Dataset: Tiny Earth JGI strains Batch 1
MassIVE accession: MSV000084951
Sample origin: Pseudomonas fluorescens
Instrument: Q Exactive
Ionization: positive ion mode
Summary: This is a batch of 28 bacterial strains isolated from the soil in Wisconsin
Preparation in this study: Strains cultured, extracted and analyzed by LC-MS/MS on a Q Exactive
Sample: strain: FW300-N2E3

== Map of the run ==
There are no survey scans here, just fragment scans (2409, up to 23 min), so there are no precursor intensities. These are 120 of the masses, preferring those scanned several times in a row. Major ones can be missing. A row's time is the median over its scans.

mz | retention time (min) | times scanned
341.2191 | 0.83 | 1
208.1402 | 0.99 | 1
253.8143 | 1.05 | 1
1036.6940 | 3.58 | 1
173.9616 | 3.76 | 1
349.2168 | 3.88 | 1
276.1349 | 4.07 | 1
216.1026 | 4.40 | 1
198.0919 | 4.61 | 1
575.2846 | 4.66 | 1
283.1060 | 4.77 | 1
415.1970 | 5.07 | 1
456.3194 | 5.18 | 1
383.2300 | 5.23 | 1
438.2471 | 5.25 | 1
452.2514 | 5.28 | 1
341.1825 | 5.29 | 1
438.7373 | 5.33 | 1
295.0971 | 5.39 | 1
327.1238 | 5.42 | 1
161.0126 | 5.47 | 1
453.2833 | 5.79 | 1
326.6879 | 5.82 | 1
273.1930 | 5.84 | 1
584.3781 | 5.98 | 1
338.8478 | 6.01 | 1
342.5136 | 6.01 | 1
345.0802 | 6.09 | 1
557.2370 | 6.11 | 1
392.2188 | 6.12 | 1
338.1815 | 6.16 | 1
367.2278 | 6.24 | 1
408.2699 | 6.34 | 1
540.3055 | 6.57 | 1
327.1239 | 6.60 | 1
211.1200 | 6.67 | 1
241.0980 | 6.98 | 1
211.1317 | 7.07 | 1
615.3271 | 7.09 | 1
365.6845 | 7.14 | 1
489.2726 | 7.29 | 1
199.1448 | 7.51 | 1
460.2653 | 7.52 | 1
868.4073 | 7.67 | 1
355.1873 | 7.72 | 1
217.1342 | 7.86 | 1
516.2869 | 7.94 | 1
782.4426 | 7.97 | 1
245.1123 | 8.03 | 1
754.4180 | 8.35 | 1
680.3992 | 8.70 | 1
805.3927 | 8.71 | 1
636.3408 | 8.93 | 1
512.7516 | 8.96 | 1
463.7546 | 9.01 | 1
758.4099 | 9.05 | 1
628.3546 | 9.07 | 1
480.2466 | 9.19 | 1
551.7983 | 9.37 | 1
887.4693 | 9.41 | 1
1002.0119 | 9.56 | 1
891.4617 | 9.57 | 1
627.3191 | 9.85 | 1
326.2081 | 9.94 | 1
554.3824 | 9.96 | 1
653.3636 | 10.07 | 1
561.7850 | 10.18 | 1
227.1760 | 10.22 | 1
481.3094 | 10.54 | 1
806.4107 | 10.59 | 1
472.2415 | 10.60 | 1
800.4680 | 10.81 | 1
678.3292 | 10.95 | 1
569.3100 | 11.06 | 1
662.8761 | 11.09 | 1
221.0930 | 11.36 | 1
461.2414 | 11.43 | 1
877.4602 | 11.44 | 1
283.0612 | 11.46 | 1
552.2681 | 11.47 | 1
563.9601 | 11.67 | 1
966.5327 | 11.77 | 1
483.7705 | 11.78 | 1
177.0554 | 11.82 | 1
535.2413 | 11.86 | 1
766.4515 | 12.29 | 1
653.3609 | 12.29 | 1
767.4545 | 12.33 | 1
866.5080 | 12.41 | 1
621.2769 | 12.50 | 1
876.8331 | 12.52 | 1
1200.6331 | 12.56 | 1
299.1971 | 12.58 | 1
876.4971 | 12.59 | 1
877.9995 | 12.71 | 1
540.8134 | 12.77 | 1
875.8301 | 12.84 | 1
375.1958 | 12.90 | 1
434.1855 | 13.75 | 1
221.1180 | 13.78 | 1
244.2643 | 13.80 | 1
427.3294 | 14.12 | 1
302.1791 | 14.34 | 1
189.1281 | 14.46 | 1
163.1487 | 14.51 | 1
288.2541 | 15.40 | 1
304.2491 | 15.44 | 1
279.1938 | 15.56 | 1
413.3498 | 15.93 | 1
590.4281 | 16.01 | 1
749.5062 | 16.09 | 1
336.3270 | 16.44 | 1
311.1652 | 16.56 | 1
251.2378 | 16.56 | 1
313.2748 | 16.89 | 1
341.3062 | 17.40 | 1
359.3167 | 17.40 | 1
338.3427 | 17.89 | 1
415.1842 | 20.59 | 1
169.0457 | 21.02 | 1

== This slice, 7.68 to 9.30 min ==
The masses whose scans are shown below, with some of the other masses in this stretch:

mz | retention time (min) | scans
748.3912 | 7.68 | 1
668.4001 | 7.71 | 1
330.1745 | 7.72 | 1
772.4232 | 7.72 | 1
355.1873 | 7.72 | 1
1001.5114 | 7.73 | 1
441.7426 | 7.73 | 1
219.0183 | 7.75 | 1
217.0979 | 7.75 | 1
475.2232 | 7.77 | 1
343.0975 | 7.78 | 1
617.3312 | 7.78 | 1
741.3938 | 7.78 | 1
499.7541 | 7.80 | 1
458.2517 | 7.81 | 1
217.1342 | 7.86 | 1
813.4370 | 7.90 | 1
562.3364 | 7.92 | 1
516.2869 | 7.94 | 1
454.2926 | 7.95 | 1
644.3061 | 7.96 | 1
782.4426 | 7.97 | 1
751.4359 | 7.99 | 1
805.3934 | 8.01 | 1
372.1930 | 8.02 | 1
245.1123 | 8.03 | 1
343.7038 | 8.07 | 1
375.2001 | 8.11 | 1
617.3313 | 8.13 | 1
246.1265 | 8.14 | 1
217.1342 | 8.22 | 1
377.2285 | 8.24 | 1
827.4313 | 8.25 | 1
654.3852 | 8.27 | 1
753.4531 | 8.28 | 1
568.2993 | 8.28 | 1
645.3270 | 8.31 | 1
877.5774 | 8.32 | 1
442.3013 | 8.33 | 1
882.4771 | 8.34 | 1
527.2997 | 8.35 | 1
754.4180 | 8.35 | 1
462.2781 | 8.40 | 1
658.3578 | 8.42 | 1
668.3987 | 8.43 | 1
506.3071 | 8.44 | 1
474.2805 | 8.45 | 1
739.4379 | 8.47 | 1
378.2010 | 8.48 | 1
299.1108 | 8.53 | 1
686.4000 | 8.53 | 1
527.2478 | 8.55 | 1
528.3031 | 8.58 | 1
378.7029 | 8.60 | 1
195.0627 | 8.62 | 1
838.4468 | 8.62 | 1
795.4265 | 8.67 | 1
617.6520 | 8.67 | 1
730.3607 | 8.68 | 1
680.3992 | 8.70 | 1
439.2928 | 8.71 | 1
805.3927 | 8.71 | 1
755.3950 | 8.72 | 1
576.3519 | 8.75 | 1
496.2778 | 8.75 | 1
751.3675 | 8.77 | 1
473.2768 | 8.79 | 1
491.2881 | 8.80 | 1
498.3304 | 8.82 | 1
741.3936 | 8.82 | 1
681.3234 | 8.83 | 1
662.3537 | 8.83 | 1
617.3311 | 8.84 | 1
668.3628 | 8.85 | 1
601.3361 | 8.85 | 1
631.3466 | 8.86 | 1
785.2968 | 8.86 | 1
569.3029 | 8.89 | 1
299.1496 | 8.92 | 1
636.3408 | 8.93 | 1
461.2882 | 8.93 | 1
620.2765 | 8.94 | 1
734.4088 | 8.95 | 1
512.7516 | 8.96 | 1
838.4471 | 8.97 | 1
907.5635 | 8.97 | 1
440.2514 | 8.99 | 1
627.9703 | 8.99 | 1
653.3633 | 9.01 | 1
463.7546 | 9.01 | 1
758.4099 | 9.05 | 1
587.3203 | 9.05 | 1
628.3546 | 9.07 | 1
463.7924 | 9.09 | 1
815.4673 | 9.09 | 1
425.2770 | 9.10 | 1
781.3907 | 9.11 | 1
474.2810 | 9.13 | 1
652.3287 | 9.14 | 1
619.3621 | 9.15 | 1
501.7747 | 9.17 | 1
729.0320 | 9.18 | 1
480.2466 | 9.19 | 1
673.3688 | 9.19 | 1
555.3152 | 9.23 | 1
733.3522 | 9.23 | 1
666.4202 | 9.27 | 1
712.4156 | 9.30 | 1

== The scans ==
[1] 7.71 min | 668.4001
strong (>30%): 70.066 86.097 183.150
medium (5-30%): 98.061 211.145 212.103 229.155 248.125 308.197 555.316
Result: [M+H]+ of C31H53N7O9; a weak lead is CCC(C)C(N)C(=O)N1CCCC1C(=O)N1CCCC1C(=O)NC(CC(C)C)C(=O)NC(C(=O)NC(CCC(N)=O)C(=O)O)C(C)O or something close to it. (p = 0.52). Class: Polypeptides.
Chance of each structure for C31H53N7O9 [M+H]+: 0.20 CCC(C)C(N)C(=O)N1CCCC1C(=O)N1CCCC1C(=O)NC(CC(C)C)C(=O)NC(C(=O)NC(CCC(N)=O)C(=O)O)C(C)O; 0.80 not listed

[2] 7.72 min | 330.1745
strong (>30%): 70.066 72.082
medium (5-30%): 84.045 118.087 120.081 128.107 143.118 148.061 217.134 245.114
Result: By mass alone: 148.061 C5H10NO4+, 143.118 C7H15N2O+, 128.107 C7H14NO+, 120.081 C8H10N+, 84.045 C4H6NO+. Formula: undetermined. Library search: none.

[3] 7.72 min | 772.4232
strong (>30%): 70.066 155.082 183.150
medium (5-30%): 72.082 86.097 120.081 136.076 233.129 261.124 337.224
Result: Tentative composition C33H58N9O12+. Another ion of the same compound would help confirm this. (p = 0.69)

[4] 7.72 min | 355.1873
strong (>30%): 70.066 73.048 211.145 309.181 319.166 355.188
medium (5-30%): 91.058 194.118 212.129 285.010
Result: Mass differences fit 2 H2O to 319.166, CH2O2 to 309.181. Likely formula C17H26N2O6 ([M+H]+, ion C17H27N2O6+). (p = 0.84).
Chance of each structure for C17H26N2O6 [M+H]+: 0.48 CC(C)CC1C(=O)N2CCCC2C2(O)OC(C(=O)O)(C(C)C)C(=O)N12; 0.52 not listed

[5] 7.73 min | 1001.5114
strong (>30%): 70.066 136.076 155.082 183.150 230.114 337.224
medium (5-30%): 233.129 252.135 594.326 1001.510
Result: [M+H]+ of C50H68N10O12; a weak lead is CCC(C)C(NC(=O)C1CCCN1C(=O)CNC(=O)C1CCCN1C(=O)C(Cc1ccccc1)NC(=O)C1CCCN1C(=O)C(N)Cc1ccc(O)cc1)C(=O)N1CCCC1C(=O)NC(CC(N)=O)C(=O)O or something close to it. (p = 0.51).
Chance of each structure for C50H68N10O12 [M+H]+: 0.41 CCC(C)C(NC(=O)C1CCCN1C(=O)CNC(=O)C1CCCN1C(=O)C(Cc1ccccc1)NC(=O)C1CCCN1C(=O)C(N)Cc1ccc(O)cc1)C(=O)N1CCCC1C(=O)NC(CC(N)=O)C(=O)O; 0.59 not listed

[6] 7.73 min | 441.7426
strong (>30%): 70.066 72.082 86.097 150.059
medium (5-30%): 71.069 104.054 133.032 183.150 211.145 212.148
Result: By mass alone: 86.097 C5H12N+. Formula: undetermined. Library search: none.

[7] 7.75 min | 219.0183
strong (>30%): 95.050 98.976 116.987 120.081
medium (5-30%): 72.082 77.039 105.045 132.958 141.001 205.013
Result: By mass alone: 105.045 C6H5N2+. Formula: undetermined. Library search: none.

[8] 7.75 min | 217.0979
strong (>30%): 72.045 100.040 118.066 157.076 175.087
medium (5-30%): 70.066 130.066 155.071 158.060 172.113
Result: The ion is C12H13N2O2+. (p = 1.00)

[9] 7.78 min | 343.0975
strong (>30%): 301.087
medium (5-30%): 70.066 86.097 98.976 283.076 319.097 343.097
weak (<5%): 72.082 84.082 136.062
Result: Mass differences fit C2H2O to 301.087, C2H4O2 to 283.076. By mass alone: 86.097 C5H12N+. Tentative formulas, best first: C14H19N2O6S+ 0.12. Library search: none.

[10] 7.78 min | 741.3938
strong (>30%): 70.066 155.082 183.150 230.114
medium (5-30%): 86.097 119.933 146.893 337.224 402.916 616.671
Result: Likely formula C36H52N8O9 ([M+H]+, ion C36H53N8O9+). (p = 0.89).
Chance of each structure for C36H52N8O9 [M+H]+: 0.39 CCC(C)C(NC(=O)C1CCCN1C(=O)CNC(=O)C1CCCN1C(=O)C(N)Cc1ccccc1)C(=O)N1CCCC1C(=O)NC(CC(N)=O)C(=O)O; 0.61 not listed

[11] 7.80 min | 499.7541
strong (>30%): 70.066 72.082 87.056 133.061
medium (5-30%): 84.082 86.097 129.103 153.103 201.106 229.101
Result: By mass alone: 153.103 C8H13N2O+, 129.103 C6H13N2O+, 87.056 C3H7N2O+, 86.097 C5H12N+, 84.082 C5H10N+. Formula: undetermined. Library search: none.

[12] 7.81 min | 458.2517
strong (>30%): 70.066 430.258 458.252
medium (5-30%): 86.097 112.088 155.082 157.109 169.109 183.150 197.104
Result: Mass differences fit CO to 430.258. Tentative composition C22H32N7O4+. (p = 0.80). Class: Carboxylic acids and derivatives.
Chance of each structure for C22H31N7O4 [M+H]+: 0.08 N=C(N)NCCCC1NC(=O)CNC(=O)C2CCCN2C(=O)C(Cc2ccccc2)NC1=O (in silico); 0.04 N=C(N)NCCCC1NC(=O)C(Cc2ccccc2)NC(=O)C2CCCN2C(=O)CNC1=O (in silico); 0.88 not listed

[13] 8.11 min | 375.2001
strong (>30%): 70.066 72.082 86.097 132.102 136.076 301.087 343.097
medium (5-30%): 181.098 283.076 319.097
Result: By mass alone: 136.076 C8H10NO+, 132.102 C6H14NO2+, 86.097 C5H12N+. Formula: undetermined. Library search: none.

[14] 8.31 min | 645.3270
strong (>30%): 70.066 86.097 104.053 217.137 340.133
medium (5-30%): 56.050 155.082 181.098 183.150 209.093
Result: Tentative composition C28H49N6O9S+. (p = 0.59).
Chance of each structure for C28H48N6O9S [M+H]+: 0.19 CCC(C)C(NC(=O)C(CCSC)NC(=O)C1CCCN1C(=O)C(N)CCC(=O)O)C(=O)NCC(=O)NC(C(=O)O)C(C)C; 0.81 not listed

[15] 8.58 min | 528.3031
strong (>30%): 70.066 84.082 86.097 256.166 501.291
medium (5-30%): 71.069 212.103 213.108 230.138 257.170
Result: By mass alone: 86.097 C5H12N+, 84.082 C5H10N+. Formula: undetermined. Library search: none.

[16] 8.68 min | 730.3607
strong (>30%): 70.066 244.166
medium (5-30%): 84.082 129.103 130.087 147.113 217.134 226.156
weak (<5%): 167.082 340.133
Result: The ion is C35H52N7O8S+. (p = 0.99) Class: Polypeptides.

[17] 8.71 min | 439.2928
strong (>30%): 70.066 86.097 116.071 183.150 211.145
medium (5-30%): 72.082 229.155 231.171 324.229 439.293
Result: Likely formula C22H38N4O5 ([M+H]+, ion C22H39N4O5+). (p = 0.96). Class: Polypeptides.
Chance of each structure for C22H38N4O5 [M+H]+: 0.04 CC(C)CC(N)C(=O)N1CCCC1C(=O)N1CCCC1C(=O)NC(CC(C)C)C(=O)O; 0.04 CCC(C)C(NC(=O)C1CCCN1C(=O)C1CCCN1C(=O)C(N)CC(C)C)C(=O)O (in silico); 0.03 CCC(C)C(N)C(=O)N1CCCC1C(=O)N1CCCC1C(=O)NC(C(=O)O)C(C)CC (in silico); 0.03 CCC(C)C(N)C(=O)N1CCCC1C(=O)N1CCCC1C(=O)NC(CC(C)C)C(=O)O (in silico); 0.86 not listed

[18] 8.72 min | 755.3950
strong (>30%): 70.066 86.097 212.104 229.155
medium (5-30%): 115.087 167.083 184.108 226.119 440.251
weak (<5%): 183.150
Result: Likely formula C33H54N8O12 ([M+H]+, ion C33H55N8O12+). (p = 0.96). Class: Peptidomimetics.
Chance of each structure for C33H54N8O12 [M+H]+: 0.10 CCC(C)C(NC(=O)C1CCCN1C(=O)C(CC(N)=O)NC(=O)C1CCCN1C(=O)C(NC(=O)C(CC(=O)O)NC(=O)C(N)CO)C(C)CC)C(=O)O (in silico); 0.90 not listed

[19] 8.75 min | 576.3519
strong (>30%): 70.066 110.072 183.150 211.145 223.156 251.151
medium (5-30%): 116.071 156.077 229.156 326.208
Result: Likely formula C28H45N7O6 ([M+H]+, ion C28H46N7O6+). (p = 0.97) Class: Polypeptides.

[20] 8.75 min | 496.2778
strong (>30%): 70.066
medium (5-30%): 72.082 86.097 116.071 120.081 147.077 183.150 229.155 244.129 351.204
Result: Likely formula C23H37N5O7 ([M+H]+, ion C23H38N5O7+). (p = 0.89). Class: Polypeptides.
Chance of each structure for C23H37N5O7 [M+H]+: 0.08 CCC(C)C(NC(=O)C1CCCN1C(=O)CNC(=O)C1CCC(=O)N1)C(=O)NC(C(=O)O)C(C)C (in silico); 0.06 CC(C)CC(NC(=O)C1CCCN1C(=O)CNC(=O)C1CCC(=O)N1)C(=O)NC(C(=O)O)C(C)C (in silico); 0.86 not listed

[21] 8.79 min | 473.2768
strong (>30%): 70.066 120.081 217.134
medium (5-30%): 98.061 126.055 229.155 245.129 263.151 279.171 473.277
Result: Likely formula C25H36N4O5 ([M+H]+, ion C25H37N4O5+). (p = 0.99). Class: Polypeptides.
Chance of each structure for C25H36N4O5 [M+H]+: 0.16 CC(C)CC(NC(=O)C(Cc1ccccc1)NC(=O)C1CCCN1C(=O)C1CCCN1)C(=O)O (in silico); 0.07 CCC(C)C(NC(=O)C(Cc1ccccc1)NC(=O)C1CCCN1C(=O)C1CCCN1)C(=O)O (in silico); 0.77 not listed

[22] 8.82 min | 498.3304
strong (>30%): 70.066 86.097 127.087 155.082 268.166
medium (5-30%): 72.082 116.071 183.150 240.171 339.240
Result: Likely formula C24H43N5O6 ([M+H]+, ion C24H44N5O6+). (p = 0.98) Class: Polypeptides.

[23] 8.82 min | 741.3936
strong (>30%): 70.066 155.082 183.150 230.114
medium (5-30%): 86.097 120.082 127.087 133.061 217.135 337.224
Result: Likely formula C36H52N8O9 ([M+H]+, ion C36H53N8O9+). (p = 0.95).
Chance of each structure for C36H52N8O9 [M+H]+: 0.39 CCC(C)C(NC(=O)C1CCCN1C(=O)CNC(=O)C1CCCN1C(=O)C(N)Cc1ccccc1)C(=O)N1CCCC1C(=O)NC(CC(N)=O)C(=O)O; 0.61 not listed

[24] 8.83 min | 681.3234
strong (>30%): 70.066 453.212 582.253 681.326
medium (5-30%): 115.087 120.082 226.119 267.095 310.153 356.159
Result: Likely formula C32H46N6O9 ([M+Na]+, ion C32H46N6NaO9+). This scan alone may not settle the call. (p = 0.92)

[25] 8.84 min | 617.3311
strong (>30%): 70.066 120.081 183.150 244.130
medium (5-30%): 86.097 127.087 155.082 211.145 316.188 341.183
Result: Likely formula C30H44N6O8 ([M+H]+, ion C30H45N6O8+). (p = 0.91)

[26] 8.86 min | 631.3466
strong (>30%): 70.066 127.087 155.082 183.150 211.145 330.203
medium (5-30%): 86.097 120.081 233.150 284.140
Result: The ion is C31H47N6O8+. (p = 0.99) Class: Polypeptides.

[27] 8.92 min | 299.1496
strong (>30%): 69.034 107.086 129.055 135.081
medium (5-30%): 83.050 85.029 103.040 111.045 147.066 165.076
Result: Likely formula C15H22O6 ([M+H]+, ion C15H23O6+). (p = 0.98).
Chance of each structure for C15H22O6 [M+H]+: 0.14 Cc1ccc(C2OCC(O)C(C(O)C(O)CO)O2)cc1C; 0.11 Cc1ccc(C2OC(CO)C(O)C(C(O)CO)O2)cc1C; 0.05 Cc1ccc(C2OCC(O)C(C(O)C(O)CO)O2)c(C)c1; 0.70 not listed

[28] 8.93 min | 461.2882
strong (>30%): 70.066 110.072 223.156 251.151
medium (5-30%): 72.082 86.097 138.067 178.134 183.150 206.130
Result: By mass alone: 138.067 C6H8N3O+, 110.072 C5H8N3+, 86.097 C5H12N+. Tentative formulas, best first: C23H37N6O4+ 0.11. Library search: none.

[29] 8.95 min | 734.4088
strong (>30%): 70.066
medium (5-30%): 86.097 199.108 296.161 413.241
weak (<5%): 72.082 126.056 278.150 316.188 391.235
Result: Tentative composition C35H56N7O10+. (p = 0.59)

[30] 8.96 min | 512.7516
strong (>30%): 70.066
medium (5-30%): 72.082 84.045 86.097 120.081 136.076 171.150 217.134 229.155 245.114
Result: By mass alone: 171.150 C9H19N2O+, 136.076 C8H10NO+, 120.081 C8H10N+, 86.097 C5H12N+, 84.045 C4H6NO+. Formula: undetermined. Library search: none.

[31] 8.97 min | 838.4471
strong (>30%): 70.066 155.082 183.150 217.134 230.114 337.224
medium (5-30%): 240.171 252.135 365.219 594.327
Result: [M+H]+ of C41H59N9O10; a weak lead is CCC(C)C(NC(=O)C1CCCN1C(=O)CNC(=O)C1CCCN1C(=O)C(Cc1ccccc1)NC(=O)C1CCCN1)C(=O)N1CCCC1C(=O)NC(CC(N)=O)C(=O)O or something close to it. (p = 0.51). Class: Peptidomimetics.
Chance of each structure for C41H59N9O10 [M+H]+: 0.42 CCC(C)C(NC(=O)C1CCCN1C(=O)CNC(=O)C1CCCN1C(=O)C(Cc1ccccc1)NC(=O)C1CCCN1)C(=O)N1CCCC1C(=O)NC(CC(N)=O)C(=O)O; 0.03 CC(C)CC(NC(=O)C1CCCN1C(=O)CNC(=O)C1CCCN1C(=O)C(Cc1ccccc1)NC(=O)C1CCCN1)C(=O)N1CCCC1C(=O)NC(CC(N)=O)C(=O)O (in silico); 0.55 not listed

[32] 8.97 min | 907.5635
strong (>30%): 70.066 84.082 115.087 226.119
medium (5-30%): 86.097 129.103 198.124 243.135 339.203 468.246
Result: Likely formula C43H74N10O11 ([M+H]+, ion C43H75N10O11+). This scan alone may not settle the call. (p = 0.73)

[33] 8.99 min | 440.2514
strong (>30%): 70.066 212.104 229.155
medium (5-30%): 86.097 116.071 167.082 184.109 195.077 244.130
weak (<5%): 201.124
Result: Likely formula C20H33N5O6 ([M+H]+, ion C20H34N5O6+). This scan alone may not settle the call. (p = 0.93)

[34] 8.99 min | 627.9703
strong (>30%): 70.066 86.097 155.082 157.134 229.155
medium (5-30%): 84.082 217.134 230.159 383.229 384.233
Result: By mass alone: 157.134 C8H17N2O+, 155.082 C7H11N2O2+, 86.097 C5H12N+, 84.082 C5H10N+. Formula: undetermined. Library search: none.

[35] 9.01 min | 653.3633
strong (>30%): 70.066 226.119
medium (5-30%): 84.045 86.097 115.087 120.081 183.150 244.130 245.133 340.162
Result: Likely formula C29H48N8O9 ([M+H]+, ion C29H49N8O9+). (p = 0.81)

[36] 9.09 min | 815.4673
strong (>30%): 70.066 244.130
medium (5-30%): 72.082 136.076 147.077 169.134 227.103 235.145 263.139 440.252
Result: Likely formula C40H62N8O10 ([M+H]+, ion C40H63N8O10+). (p = 0.92)

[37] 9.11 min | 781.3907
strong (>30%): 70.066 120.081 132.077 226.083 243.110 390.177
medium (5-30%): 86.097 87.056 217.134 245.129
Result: Likely formula C38H52N8O10 ([M+H]+, ion C38H53N8O10+). (p = 0.97) Class: Polypeptides.

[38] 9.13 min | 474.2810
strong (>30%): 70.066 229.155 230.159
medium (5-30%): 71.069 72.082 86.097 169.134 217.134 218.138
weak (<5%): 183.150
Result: By mass alone: 169.134 C9H17N2O+, 86.097 C5H12N+. Formula: undetermined. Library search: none.

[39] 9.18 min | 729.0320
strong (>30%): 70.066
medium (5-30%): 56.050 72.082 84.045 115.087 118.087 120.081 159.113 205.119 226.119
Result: By mass alone: 159.113 C7H15N2O2+, 120.081 C8H10N+, 118.087 C5H12NO2+, 115.087 C5H11N2O+, 84.045 C4H6NO+. Formula: undetermined. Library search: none.

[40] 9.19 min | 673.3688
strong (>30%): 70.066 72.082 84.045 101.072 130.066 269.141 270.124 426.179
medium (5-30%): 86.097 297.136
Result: Likely formula C32H48N8O8 ([M+H]+, ion C32H49N8O8+). (p = 0.92) Class: Polypeptides.

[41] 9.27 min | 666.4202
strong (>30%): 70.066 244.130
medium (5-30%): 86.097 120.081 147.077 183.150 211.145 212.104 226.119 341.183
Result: Likely formula C32H55N7O8 ([M+H]+, ion C32H56N7O8+). (p = 0.98)

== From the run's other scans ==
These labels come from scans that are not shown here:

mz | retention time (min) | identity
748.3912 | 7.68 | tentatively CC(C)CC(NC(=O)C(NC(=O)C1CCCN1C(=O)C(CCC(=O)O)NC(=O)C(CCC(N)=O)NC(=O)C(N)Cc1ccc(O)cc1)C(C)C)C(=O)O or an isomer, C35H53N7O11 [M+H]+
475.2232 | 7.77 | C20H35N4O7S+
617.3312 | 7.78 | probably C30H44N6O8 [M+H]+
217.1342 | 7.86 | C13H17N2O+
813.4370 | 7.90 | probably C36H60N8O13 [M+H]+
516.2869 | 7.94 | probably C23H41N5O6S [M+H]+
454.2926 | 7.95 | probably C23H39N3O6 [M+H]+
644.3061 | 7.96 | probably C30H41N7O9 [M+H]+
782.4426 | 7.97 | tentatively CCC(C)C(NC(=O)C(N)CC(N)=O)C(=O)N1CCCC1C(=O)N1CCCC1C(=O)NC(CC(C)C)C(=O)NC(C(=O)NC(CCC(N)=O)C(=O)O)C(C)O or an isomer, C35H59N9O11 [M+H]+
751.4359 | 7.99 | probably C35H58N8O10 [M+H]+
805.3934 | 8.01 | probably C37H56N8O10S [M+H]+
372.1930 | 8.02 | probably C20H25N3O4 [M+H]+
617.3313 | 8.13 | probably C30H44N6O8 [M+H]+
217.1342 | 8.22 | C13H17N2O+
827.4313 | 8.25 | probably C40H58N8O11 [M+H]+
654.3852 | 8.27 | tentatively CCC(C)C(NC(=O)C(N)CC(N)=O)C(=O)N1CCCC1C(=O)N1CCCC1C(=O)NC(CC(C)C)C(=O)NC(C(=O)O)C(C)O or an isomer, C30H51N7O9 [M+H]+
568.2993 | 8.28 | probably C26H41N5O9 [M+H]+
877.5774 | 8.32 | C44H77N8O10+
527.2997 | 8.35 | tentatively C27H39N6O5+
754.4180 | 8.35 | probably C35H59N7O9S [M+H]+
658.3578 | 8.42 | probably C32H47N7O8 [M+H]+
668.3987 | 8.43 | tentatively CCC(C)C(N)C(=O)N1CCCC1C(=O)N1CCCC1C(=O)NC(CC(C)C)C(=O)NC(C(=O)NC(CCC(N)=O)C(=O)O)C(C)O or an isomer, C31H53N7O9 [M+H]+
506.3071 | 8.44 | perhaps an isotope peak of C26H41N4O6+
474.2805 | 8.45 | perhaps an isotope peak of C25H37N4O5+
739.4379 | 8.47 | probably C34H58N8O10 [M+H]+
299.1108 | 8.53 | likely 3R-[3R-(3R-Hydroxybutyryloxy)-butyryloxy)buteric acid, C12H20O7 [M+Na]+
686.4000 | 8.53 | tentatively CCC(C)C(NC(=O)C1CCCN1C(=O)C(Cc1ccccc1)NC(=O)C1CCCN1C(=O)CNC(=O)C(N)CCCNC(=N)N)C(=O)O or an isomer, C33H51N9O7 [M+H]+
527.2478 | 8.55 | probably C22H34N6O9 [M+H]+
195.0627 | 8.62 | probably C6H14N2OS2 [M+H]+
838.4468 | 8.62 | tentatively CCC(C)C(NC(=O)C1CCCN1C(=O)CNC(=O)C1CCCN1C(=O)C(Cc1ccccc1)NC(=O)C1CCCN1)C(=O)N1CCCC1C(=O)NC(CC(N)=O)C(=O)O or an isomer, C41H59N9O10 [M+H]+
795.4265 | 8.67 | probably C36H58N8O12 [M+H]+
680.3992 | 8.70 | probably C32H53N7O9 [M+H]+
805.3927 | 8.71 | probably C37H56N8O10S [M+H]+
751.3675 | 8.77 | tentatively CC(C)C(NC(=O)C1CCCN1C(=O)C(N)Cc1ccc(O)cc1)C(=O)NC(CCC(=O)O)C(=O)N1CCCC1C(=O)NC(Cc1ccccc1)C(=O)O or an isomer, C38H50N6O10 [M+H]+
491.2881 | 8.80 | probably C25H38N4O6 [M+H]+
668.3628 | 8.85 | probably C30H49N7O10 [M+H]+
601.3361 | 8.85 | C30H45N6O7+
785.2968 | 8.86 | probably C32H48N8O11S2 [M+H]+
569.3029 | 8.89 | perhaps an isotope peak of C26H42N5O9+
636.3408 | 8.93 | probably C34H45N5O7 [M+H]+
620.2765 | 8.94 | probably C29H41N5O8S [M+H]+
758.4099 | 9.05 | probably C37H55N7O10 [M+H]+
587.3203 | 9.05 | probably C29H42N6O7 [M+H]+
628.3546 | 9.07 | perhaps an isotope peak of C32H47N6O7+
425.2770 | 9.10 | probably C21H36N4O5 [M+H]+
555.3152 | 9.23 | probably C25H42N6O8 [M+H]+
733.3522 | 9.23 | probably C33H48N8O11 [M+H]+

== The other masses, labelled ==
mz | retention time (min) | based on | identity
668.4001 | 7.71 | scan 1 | tentatively CCC(C)C(N)C(=O)N1CCCC1C(=O)N1CCCC1C(=O)NC(CC(C)C)C(=O)NC(C(=O)NC(CCC(N)=O)C(=O)O)C(C)O or an isomer, C31H53N7O9 [M+H]+
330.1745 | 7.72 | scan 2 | no label
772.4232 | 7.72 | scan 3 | tentatively C33H58N9O12+
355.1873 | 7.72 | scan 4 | probably C17H26N2O6 [M+H]+
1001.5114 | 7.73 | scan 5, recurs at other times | tentatively CCC(C)C(NC(=O)C1CCCN1C(=O)CNC(=O)C1CCCN1C(=O)C(Cc1ccccc1)NC(=O)C1CCCN1C(=O)C(N)Cc1ccc(O)cc1)C(=O)N1CCCC1C(=O)NC(CC(N)=O)C(=O)O or an isomer, C50H68N10O12 [M+H]+ (perhaps background, or a peak's tail)
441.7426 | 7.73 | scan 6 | no label
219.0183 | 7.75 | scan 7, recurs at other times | no label (perhaps background, or a peak's tail)
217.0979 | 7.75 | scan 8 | C12H13N2O2+
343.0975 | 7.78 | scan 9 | no label
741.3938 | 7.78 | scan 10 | probably C36H52N8O9 [M+H]+
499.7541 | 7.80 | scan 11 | no label
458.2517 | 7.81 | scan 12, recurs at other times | tentatively C22H32N7O4+ (perhaps background, or a peak's tail)
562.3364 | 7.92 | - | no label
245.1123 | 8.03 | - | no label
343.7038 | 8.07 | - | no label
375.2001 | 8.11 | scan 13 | no label
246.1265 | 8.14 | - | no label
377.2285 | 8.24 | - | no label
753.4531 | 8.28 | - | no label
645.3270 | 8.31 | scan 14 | tentatively C28H49N6O9S+
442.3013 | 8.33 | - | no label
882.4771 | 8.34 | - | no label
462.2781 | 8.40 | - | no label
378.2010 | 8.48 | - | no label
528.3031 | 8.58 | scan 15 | no label
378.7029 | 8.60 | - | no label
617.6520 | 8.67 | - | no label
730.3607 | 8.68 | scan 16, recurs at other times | C35H52N7O8S+ (perhaps background, or a peak's tail)
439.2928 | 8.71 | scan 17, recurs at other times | probably C22H38N4O5 [M+H]+ (perhaps background, or a peak's tail)
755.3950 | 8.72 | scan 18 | probably C33H54N8O12 [M+H]+
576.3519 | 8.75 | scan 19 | probably C28H45N7O6 [M+H]+
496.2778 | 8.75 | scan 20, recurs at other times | probably C23H37N5O7 [M+H]+ (perhaps background, or a peak's tail)
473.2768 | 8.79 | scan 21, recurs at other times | probably C25H36N4O5 [M+H]+ (perhaps background, or a peak's tail)
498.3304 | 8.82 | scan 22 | probably C24H43N5O6 [M+H]+
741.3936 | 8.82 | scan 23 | probably C36H52N8O9 [M+H]+
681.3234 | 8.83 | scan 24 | probably C32H46N6O9 [M+Na]+
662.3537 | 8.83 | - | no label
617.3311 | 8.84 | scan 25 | probably C30H44N6O8 [M+H]+
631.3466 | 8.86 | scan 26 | C31H47N6O8+
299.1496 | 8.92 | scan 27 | probably C15H22O6 [M+H]+
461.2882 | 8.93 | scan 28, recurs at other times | no label (perhaps background, or a peak's tail)
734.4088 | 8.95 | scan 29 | tentatively C35H56N7O10+
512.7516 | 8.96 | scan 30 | no label
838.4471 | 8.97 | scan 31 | tentatively CCC(C)C(NC(=O)C1CCCN1C(=O)CNC(=O)C1CCCN1C(=O)C(Cc1ccccc1)NC(=O)C1CCCN1)C(=O)N1CCCC1C(=O)NC(CC(N)=O)C(=O)O or an isomer, C41H59N9O10 [M+H]+
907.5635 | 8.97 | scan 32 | probably C43H74N10O11 [M+H]+
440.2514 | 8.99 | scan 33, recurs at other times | probably C20H33N5O6 [M+H]+ (perhaps background, or a peak's tail)
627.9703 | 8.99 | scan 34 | no label
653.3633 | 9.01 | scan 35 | probably C29H48N8O9 [M+H]+
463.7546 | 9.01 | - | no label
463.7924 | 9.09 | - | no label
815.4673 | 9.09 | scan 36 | probably C40H62N8O10 [M+H]+
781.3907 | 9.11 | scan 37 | probably C38H52N8O10 [M+H]+
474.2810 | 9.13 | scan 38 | no label
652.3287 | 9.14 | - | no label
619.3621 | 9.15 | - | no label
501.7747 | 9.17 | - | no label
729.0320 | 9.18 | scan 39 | no label
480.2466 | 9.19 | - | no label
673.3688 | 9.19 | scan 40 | probably C32H48N8O8 [M+H]+
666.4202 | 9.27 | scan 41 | probably C32H55N7O8 [M+H]+
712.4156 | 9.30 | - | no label